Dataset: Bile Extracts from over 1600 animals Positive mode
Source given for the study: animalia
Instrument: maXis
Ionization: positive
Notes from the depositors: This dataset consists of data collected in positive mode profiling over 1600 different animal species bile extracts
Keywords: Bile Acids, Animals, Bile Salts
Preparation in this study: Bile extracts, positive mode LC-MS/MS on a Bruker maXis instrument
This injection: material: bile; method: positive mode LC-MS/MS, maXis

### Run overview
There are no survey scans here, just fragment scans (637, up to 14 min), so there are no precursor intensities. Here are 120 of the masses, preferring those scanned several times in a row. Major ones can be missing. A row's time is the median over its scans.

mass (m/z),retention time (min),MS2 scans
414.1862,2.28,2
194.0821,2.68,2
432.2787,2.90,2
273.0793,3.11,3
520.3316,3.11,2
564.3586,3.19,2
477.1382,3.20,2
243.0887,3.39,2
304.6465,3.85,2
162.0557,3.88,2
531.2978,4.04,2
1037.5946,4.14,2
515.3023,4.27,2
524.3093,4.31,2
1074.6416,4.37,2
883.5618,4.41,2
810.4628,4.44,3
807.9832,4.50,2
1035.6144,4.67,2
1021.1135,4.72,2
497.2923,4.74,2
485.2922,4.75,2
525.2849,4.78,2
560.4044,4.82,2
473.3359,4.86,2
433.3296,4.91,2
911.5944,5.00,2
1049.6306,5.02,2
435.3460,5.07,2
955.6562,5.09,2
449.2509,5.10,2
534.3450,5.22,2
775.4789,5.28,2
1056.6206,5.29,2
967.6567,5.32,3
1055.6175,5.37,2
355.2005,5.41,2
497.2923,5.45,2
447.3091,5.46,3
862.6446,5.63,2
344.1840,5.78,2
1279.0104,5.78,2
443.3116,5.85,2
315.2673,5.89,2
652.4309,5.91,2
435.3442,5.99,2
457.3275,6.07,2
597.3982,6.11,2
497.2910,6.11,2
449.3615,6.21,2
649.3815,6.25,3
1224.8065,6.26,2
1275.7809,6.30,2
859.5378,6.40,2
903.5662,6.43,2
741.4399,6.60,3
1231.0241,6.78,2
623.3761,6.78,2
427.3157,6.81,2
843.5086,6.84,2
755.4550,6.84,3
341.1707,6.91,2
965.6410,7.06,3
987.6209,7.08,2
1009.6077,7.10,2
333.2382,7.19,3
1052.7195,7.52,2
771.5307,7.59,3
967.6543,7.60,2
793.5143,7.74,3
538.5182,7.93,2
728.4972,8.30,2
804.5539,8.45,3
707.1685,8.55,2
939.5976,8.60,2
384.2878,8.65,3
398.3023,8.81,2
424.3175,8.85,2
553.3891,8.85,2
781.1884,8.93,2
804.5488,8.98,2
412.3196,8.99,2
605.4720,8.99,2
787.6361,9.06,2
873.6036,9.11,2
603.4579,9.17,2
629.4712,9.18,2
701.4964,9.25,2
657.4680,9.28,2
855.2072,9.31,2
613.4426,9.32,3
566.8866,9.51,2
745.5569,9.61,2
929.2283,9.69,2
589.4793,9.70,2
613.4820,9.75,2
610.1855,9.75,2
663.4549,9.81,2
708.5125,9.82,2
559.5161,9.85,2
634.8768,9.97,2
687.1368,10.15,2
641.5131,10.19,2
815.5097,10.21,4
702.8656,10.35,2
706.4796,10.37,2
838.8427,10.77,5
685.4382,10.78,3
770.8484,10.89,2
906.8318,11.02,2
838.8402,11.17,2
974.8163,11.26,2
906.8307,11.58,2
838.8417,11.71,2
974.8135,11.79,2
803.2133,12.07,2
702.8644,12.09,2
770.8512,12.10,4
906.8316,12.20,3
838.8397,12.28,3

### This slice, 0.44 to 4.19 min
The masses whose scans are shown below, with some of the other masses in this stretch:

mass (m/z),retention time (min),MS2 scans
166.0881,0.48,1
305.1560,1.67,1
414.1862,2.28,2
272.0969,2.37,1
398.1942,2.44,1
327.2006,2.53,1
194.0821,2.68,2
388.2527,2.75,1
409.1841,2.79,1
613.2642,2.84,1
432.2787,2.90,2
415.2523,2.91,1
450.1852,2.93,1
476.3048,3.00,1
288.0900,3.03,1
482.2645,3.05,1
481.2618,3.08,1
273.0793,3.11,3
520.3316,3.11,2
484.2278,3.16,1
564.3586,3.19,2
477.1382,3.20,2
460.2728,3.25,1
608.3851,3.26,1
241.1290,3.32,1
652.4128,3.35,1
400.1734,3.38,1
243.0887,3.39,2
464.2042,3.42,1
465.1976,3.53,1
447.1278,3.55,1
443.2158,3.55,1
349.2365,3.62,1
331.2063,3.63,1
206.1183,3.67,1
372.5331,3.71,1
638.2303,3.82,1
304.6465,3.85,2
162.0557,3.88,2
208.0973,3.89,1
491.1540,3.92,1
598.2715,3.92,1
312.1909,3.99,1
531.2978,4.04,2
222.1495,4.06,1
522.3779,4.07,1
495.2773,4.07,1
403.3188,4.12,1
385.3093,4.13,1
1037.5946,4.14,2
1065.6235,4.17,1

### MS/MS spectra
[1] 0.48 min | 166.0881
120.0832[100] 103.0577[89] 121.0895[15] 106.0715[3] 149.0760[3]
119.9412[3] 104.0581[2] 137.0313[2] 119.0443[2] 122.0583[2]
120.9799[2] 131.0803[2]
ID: Neutral losses: CH2O2 to 120.0832. Candidate ion formulas, none certain: C6H16NO2S+ 0.41. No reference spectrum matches.

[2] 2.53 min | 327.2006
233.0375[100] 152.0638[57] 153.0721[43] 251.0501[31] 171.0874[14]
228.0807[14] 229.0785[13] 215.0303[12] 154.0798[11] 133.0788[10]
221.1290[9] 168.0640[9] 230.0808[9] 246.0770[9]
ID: Tentative composition C14H31O8+. This scan alone may not settle the call. Some main peaks are unassigned, so the spectrum may be mixed.

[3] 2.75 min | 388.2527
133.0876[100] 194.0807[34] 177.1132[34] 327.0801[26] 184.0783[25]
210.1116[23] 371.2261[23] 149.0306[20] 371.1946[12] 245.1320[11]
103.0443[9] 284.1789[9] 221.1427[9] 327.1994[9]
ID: Tentative composition C16H38NO9+.
Peak assignments:
  371.2261 C16H35O9+
  327.1994 C14H31O8+
  210.1116 C11H16NO3+
  194.0807 C10H12NO3+
  177.1132 C8H17O4+
  133.0876 C6H13O3+

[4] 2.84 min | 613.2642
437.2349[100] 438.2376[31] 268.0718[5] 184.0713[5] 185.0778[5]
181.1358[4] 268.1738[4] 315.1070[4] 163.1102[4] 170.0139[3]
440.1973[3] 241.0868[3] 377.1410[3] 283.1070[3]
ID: Tentative composition C24H46NaO16+. Another ion of the same compound would help confirm this.
Peak assignments:
  437.2349 C18H38NaO10+
  185.0778 C7H14NaO4+

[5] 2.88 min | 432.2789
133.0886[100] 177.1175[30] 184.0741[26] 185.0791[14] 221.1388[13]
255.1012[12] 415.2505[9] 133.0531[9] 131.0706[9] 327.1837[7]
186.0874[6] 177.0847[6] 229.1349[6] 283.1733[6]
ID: Tentative composition C18H42NO10+.
Peak assignments:
  283.1733 C12H27O7+
  221.1388 C10H21O5+
  131.0706 C6H11O3+

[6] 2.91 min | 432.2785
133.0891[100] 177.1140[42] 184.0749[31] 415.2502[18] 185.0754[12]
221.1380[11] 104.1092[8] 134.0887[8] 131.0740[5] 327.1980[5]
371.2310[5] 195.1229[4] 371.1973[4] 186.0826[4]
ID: No confident formula. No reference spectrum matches.

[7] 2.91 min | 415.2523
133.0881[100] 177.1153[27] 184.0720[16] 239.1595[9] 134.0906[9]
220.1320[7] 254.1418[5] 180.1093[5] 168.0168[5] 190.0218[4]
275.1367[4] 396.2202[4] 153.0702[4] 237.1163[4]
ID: Likely Nonaethylene glycol, OCCOCCOCCOCCOCCOCCOCCOCCOCCO (C18H38O10, [M+H]+).
Peak assignments:
  153.0702 C12H9+
  133.0881 C6H13O3+
Possible structures for C18H38O10 [M+H]+ (probability):
  Nonaethylene glycol, OCCOCCOCCOCCOCCOCCOCCOCCOCCO, p=0.71
  none of these, p=0.29

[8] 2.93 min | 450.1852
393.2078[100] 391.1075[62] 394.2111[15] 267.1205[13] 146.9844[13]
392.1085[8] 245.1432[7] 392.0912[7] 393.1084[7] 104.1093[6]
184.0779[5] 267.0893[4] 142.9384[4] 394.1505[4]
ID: Tentative composition C17H34NNaO9P+. This scan alone may not settle the call.

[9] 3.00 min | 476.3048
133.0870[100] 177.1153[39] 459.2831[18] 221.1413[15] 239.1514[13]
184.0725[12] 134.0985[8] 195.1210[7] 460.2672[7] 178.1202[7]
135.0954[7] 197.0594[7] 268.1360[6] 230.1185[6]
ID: Tentative composition C20H46NO11+. Class: Organooxygen compounds.
Peak assignments:
  459.2831 C20H43O11+
  239.1514 C10H23O6+
  230.1185 C14H16NO2+
  197.0594 C13H9O2+
  133.0870 C6H13O3+

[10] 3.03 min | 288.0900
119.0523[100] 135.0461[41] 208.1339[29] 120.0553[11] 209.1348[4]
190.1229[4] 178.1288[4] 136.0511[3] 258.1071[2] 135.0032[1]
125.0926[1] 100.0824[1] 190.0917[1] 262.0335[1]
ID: Neutral losses: SO3 to 208.1339. Candidate ion formulas, none certain: C12H18NO5S+ 0.35. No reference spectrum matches.

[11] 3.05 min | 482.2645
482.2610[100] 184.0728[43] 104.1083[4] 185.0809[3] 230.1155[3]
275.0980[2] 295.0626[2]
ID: By mass alone: 104.1083 C5H14NO+. Candidate ion formulas, none certain: C27H36N3O5+ 0.09. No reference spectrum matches.

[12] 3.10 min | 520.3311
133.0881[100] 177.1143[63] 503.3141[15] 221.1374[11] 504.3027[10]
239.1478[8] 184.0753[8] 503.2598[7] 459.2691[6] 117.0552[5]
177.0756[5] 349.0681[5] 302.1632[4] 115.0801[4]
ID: Likely undecaethylene glycol, OCCOCCOCCOCCOCCOCCOCCOCCOCCOCCOCCO (C22H46O12, [M+NH4]+). Class: Organooxygen compounds.
Peak assignments:
  504.3027 C21H46NO12+
  239.1478 C10H23O6+
  221.1374 C10H21O5+
  184.0753 C12H10NO+
  177.1143 C8H17O4+
  177.0756 C7H13O5+
  133.0881 C6H13O3+
  117.0552 C5H9O3+
Possible structures for C22H46O12 [M+NH4]+ (probability):
  undecaethylene glycol, OCCOCCOCCOCCOCCOCCOCCOCCOCCOCCOCCO, p=0.85
  none of these, p=0.15

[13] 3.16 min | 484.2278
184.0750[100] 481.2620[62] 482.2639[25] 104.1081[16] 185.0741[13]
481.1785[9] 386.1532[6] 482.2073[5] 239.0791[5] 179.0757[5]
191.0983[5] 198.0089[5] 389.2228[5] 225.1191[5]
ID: A weak lead: PC 12:1;O2, C20H38NO10P, [M+H]+. This scan alone may not settle the call.
Peak assignments:
  104.1081 C5H14NO+

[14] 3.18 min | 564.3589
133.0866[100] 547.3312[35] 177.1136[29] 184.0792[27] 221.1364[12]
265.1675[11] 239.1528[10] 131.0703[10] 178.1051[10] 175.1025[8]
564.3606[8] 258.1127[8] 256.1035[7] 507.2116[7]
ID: Likely dodecaethylene glycol, OCCOCCOCCOCCOCCOCCOCCOCCOCCOCCOCCOCCO (C24H50O13, [M+NH4]+). Class: Organooxygen compounds.
Peak assignments:
  564.3606 C24H54NO13+ precursor
  547.3312 C24H51O13+
  265.1675 C12H25O6+
  258.1127 C15H16NO3+
  256.1035 C8H18NO8+
  177.1136 C8H17O4+
  133.0866 C6H13O3+
  131.0703 C6H11O3+
Possible structures for C24H50O13 [M+NH4]+ (probability):
  dodecaethylene glycol, OCCOCCOCCOCCOCCOCCOCCOCCOCCOCCOCCOCCO, p=0.83
  none of these, p=0.17

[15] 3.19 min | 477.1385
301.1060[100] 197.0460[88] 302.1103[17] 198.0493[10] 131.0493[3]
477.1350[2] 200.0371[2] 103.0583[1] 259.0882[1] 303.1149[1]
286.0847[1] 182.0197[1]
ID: C23H25O11+; most likely C23H24O11 as [M+H]+. No structure assigned.
Peak assignments:
  301.1060 C17H17O5+
  197.0460 C9H9O5+

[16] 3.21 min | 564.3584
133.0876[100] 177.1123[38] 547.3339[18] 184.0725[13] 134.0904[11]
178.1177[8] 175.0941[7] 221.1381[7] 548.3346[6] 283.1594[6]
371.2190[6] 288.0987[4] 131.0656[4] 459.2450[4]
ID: Likely dodecaethylene glycol, OCCOCCOCCOCCOCCOCCOCCOCCOCCOCCOCCOCCO (C24H50O13, [M+NH4]+).
Peak assignments:
  547.3339 C24H51O13+
  221.1381 C10H21O5+
  177.1123 C8H17O4+
  133.0876 C6H13O3+
Possible structures for C24H50O13 [M+NH4]+ (probability):
  dodecaethylene glycol, OCCOCCOCCOCCOCCOCCOCCOCCOCCOCCOCCOCCO, p=0.79
  COC(COCCOCCOCCOCCOCCOCCOCCOCCOCCOCCO)OC, p=0.04
  none of these, p=0.17

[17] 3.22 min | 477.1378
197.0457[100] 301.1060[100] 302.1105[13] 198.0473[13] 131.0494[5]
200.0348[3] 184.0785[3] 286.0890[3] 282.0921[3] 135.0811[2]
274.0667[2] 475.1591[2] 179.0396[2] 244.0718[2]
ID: C23H25O11+; most likely C23H24O11 as [M+H]+. No structure assigned.
Peak assignments:
  301.1060 C17H17O5+
  197.0457 C9H9O5+
  131.0494 C9H7O+

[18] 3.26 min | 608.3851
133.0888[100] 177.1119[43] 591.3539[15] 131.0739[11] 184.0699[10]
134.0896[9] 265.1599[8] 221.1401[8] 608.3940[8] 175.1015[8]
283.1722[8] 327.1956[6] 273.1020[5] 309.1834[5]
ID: The ion is C26H58NO14+. Class: Organooxygen compounds. This scan alone may not settle the call.
Peak assignments:
  608.3940 C26H58NO14+ precursor
  327.1956 C21H27O3+
  309.1834 C21H25O2+
  283.1722 C19H23O2+
  265.1599 C19H21O+
  221.1401 C10H21O5+
  177.1119 C8H17O4+

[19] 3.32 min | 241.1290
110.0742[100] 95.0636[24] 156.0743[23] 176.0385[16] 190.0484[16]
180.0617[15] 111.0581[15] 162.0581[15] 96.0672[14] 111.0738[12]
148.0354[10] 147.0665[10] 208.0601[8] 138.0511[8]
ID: Tentative composition C10H17N4O3+. Some main peaks are unassigned, so the spectrum may be mixed.

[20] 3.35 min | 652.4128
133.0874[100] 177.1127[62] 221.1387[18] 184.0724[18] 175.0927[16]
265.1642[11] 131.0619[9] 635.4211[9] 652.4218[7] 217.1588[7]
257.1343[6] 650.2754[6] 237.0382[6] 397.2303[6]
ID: Likely HO-PEG14-OH, OCCOCCOCCOCCOCCOCCOCCOCCOCCOCCOCCOCCOCCOCCO (C28H58O15, [M+NH4]+). Class: Organooxygen compounds.
Peak assignments:
  652.4218 C28H62NO15+ precursor
  265.1642 C12H25O6+
  257.1343 C20H17+
  237.0382 C11H9O6+
  221.1387 C10H21O5+
  217.1588 C15H21O+
  177.1127 C8H17O4+
  133.0874 C6H13O3+
Possible structures for C28H58O15 [M+NH4]+ (probability):
  HO-PEG14-OH, OCCOCCOCCOCCOCCOCCOCCOCCOCCOCCOCCOCCOCCOCCO, p=0.83
  none of these, p=0.17

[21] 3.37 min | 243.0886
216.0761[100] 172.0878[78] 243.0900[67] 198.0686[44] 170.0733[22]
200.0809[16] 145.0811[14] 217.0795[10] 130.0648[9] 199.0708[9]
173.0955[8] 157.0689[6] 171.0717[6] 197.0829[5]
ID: C12H10N4O2, seen as [M+H]+. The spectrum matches lumichrome, Cc1cc2nc3[nH]c(=O)[nH]c(=O)c3nc2cc1C (MSI level 2). Belongs to Organoheterocyclic compounds / Pteridines and derivatives.
Peak assignments:
  243.0900 C12H11N4O2+ precursor
  216.0761 C11H10N3O2+
  200.0809 C11H10N3O+
  198.0686 C11H8N3O+
  197.0829 C11H9N4+
  172.0878 C10H10N3+
  130.0648 C9H8N+

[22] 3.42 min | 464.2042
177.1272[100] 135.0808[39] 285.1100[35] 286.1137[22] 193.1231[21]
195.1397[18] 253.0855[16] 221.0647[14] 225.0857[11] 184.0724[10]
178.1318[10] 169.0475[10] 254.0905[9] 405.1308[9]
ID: A weak lead: LPC 10:1;O2, C18H36NO9P, [M+Na]+. This scan alone may not settle the call.
Peak assignments:
  405.1308 C15H27NaO9P+
  195.1397 C12H19O2+
  193.1231 C12H17O2+
  169.0475 C6H10NaO4+
  135.0808 C9H11O+

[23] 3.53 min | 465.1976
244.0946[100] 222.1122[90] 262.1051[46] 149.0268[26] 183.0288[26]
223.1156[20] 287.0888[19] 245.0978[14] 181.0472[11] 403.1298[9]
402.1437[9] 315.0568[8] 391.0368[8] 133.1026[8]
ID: Tentative composition C24H30N2NaO6+. Another ion of the same compound would help confirm this.
Peak assignments:
  315.0568 C13H12N2NaO6+
  287.0888 C14H16NaO5+
  262.1051 C12H17NNaO4+
  244.0946 C12H15NNaO3+
  133.1026 C10H13+

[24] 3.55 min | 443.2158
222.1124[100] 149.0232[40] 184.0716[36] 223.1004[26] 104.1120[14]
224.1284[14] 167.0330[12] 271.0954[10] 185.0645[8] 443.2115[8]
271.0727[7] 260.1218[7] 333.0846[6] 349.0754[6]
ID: Possibly a dimer of the ion at 222.1124. Candidate ion formulas, none certain: C24H31N2O6+ 0.16. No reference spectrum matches.

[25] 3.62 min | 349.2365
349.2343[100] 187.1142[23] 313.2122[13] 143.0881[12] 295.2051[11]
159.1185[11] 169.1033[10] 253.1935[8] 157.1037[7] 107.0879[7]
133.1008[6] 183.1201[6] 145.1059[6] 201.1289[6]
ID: Neutral losses: 3 H2O to 295.2051. No confident formula. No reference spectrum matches.

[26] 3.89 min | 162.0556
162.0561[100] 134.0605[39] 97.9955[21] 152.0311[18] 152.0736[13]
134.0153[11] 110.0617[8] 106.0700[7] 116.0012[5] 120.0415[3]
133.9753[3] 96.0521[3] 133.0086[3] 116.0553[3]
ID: Neutral losses: CO to 134.0605. By mass alone: 110.0617 C6H8NO+. No confident formula. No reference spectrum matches.

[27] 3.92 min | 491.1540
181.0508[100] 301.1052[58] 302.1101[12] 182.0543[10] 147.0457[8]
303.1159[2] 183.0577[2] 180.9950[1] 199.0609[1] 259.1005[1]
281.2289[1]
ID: Tentative composition C24H27O11+.
Peak assignments:
  301.1052 C17H17O5+
  181.0508 C9H9O4+
  147.0457 C9H7O2+

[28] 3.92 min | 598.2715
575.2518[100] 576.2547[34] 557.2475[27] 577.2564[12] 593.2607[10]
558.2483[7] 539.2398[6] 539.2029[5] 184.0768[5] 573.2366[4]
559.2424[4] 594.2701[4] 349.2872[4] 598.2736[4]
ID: Tentative composition C26H48NO10S2+. Another ion of the same compound would help confirm this. Some main peaks are unassigned, so the spectrum may be mixed.

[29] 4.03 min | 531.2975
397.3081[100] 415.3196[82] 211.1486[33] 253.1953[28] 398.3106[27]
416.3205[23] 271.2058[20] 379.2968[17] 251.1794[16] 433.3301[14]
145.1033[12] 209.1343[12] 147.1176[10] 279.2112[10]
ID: The ion is C27H47O8S+. Some main peaks are unassigned, so the spectrum may be mixed.

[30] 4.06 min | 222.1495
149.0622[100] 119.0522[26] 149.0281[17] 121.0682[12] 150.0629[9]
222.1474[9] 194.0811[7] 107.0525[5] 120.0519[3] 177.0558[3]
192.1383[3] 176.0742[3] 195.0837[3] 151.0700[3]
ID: Candidate ion formulas, none certain: C10H24NO2S+ 0.16. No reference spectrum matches.

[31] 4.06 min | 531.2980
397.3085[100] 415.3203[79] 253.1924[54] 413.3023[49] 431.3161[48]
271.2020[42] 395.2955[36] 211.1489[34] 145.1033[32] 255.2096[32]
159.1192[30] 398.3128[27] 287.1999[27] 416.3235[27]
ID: The ion is C27H47O8S+. Class: Steroids and steroid derivatives.
Peak assignments:
  431.3161 C27H43O4+
  395.2955 C24H43O2S+
  287.1999 C19H27O2+
  255.2096 C19H27+
  211.1489 C16H19+
  159.1192 C9H19S+
  145.1033 C11H13+

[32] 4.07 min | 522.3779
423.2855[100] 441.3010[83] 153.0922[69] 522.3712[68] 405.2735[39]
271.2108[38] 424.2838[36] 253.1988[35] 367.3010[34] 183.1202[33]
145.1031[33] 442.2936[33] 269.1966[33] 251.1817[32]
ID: No confident formula. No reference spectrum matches.

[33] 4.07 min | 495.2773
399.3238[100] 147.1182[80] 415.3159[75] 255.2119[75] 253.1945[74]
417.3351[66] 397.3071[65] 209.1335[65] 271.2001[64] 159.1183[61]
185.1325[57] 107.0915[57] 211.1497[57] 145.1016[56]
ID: Tentative composition C27H43O6S+. Another ion of the same compound would help confirm this.
Peak assignments:
  399.3238 C27H43O2+
  255.2119 C19H27+
  253.1945 C19H25+
  211.1497 C16H19+
  209.1335 C16H17+
  185.1325 C14H17+
  159.1183 C12H15+
  147.1182 C11H15+
  145.1016 C11H13+

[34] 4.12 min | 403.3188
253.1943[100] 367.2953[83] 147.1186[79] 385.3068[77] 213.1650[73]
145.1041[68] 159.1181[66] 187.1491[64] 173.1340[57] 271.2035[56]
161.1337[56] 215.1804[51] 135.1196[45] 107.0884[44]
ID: The ion is C26H43O3+. Class: Steroids and steroid derivatives.
Peak assignments:
  215.1804 C16H23+
  213.1650 C16H21+
  187.1491 C14H19+
  173.1340 C13H17+
  161.1337 C12H17+
  159.1181 C12H15+
  147.1186 C11H15+

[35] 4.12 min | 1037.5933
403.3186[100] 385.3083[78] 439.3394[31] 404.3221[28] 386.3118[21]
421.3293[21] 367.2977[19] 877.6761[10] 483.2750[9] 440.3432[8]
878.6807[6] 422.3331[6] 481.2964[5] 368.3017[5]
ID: The ion is C52H93O16S2+. Class: Steroids and steroid derivatives.
Peak assignments:
  421.3293 C26H45O4+
  403.3186 C26H43O3+
  385.3083 C26H41O2+
  367.2977 C26H39O+

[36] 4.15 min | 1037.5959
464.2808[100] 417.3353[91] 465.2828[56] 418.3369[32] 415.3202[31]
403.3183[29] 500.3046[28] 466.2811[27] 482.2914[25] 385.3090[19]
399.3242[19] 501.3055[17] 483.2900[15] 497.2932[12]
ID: The ion is C52H93O16S2+. This scan alone may not settle the call.
Peak assignments:
  417.3353 C27H45O3+
  415.3202 C27H43O3+
  403.3183 C26H43O3+
  399.3242 C27H43O2+
  385.3090 C26H41O2+

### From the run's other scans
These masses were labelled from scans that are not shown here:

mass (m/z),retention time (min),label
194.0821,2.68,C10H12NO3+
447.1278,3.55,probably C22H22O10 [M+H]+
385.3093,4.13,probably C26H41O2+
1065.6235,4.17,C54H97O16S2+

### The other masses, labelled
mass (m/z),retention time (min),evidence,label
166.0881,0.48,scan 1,not assigned
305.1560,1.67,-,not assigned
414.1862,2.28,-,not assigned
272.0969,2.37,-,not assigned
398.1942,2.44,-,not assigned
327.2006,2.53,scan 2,tentatively C14H31O8+ (the spectrum may be mixed)
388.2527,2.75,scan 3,"tentatively C16H38NO9+, in a PEG-type series, so probably a contaminant"
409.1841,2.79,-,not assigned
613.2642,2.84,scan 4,tentatively C24H46NaO16+
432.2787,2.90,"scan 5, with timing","probably [M+NH4]+ of the molecule that gives 415.2523 (likely Nonaethylene glycol), usually a lab contaminant"
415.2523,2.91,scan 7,"likely Nonaethylene glycol, C18H38O10 [M+H]+, usually a lab contaminant"
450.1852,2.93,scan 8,tentatively C17H34NNaO9P+
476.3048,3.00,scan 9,"tentatively C20H46NO11+, in a PEG-type series, so probably a contaminant"
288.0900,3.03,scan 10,not assigned
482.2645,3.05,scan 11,not assigned
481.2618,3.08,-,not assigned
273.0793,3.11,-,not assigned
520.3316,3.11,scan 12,"likely undecaethylene glycol, C22H46O12 [M+NH4]+, usually a lab contaminant"
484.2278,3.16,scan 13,"tentatively PC 12:1;O2, C20H38NO10P [M+H]+"
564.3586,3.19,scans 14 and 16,"likely dodecaethylene glycol, C24H50O13 [M+NH4]+, usually a lab contaminant"
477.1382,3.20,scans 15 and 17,probably C23H24O11 [M+H]+
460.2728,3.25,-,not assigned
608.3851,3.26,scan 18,"probably C26H58NO14+, in a PEG-type series, so probably a contaminant"
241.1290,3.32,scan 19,tentatively C10H17N4O3+ (the spectrum may be mixed)
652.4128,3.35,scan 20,"likely HO-PEG14-OH, C28H58O15 [M+NH4]+, usually a lab contaminant"
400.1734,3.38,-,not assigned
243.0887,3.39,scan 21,"putatively lumichrome, C12H10N4O2 [M+H]+"
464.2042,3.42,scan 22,"tentatively LPC 10:1;O2, C18H36NO9P [M+Na]+"
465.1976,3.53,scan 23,tentatively C24H30N2NaO6+
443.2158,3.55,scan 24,not assigned
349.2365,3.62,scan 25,not assigned
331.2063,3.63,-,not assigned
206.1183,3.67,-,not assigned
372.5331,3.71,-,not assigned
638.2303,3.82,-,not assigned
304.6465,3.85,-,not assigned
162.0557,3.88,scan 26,not assigned
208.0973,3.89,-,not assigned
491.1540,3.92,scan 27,tentatively C24H27O11+
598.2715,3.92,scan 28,tentatively C26H48NO10S2+ (the spectrum may be mixed)
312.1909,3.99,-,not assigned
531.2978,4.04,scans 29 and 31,probably C27H47O8S+ (the spectrum may be mixed)
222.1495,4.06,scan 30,not assigned
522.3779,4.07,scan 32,not assigned
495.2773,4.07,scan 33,tentatively C27H43O6S+
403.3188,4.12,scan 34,C26H43O3+
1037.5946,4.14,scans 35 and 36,C52H93O16S2+

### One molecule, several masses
- At 2.91 min, 2 masses probably come from one molecule, likely Nonaethylene glycol (C18H38O10), usually a lab contaminant: 415.2523 [M+H]+ and 432.2787 [M+NH4]+.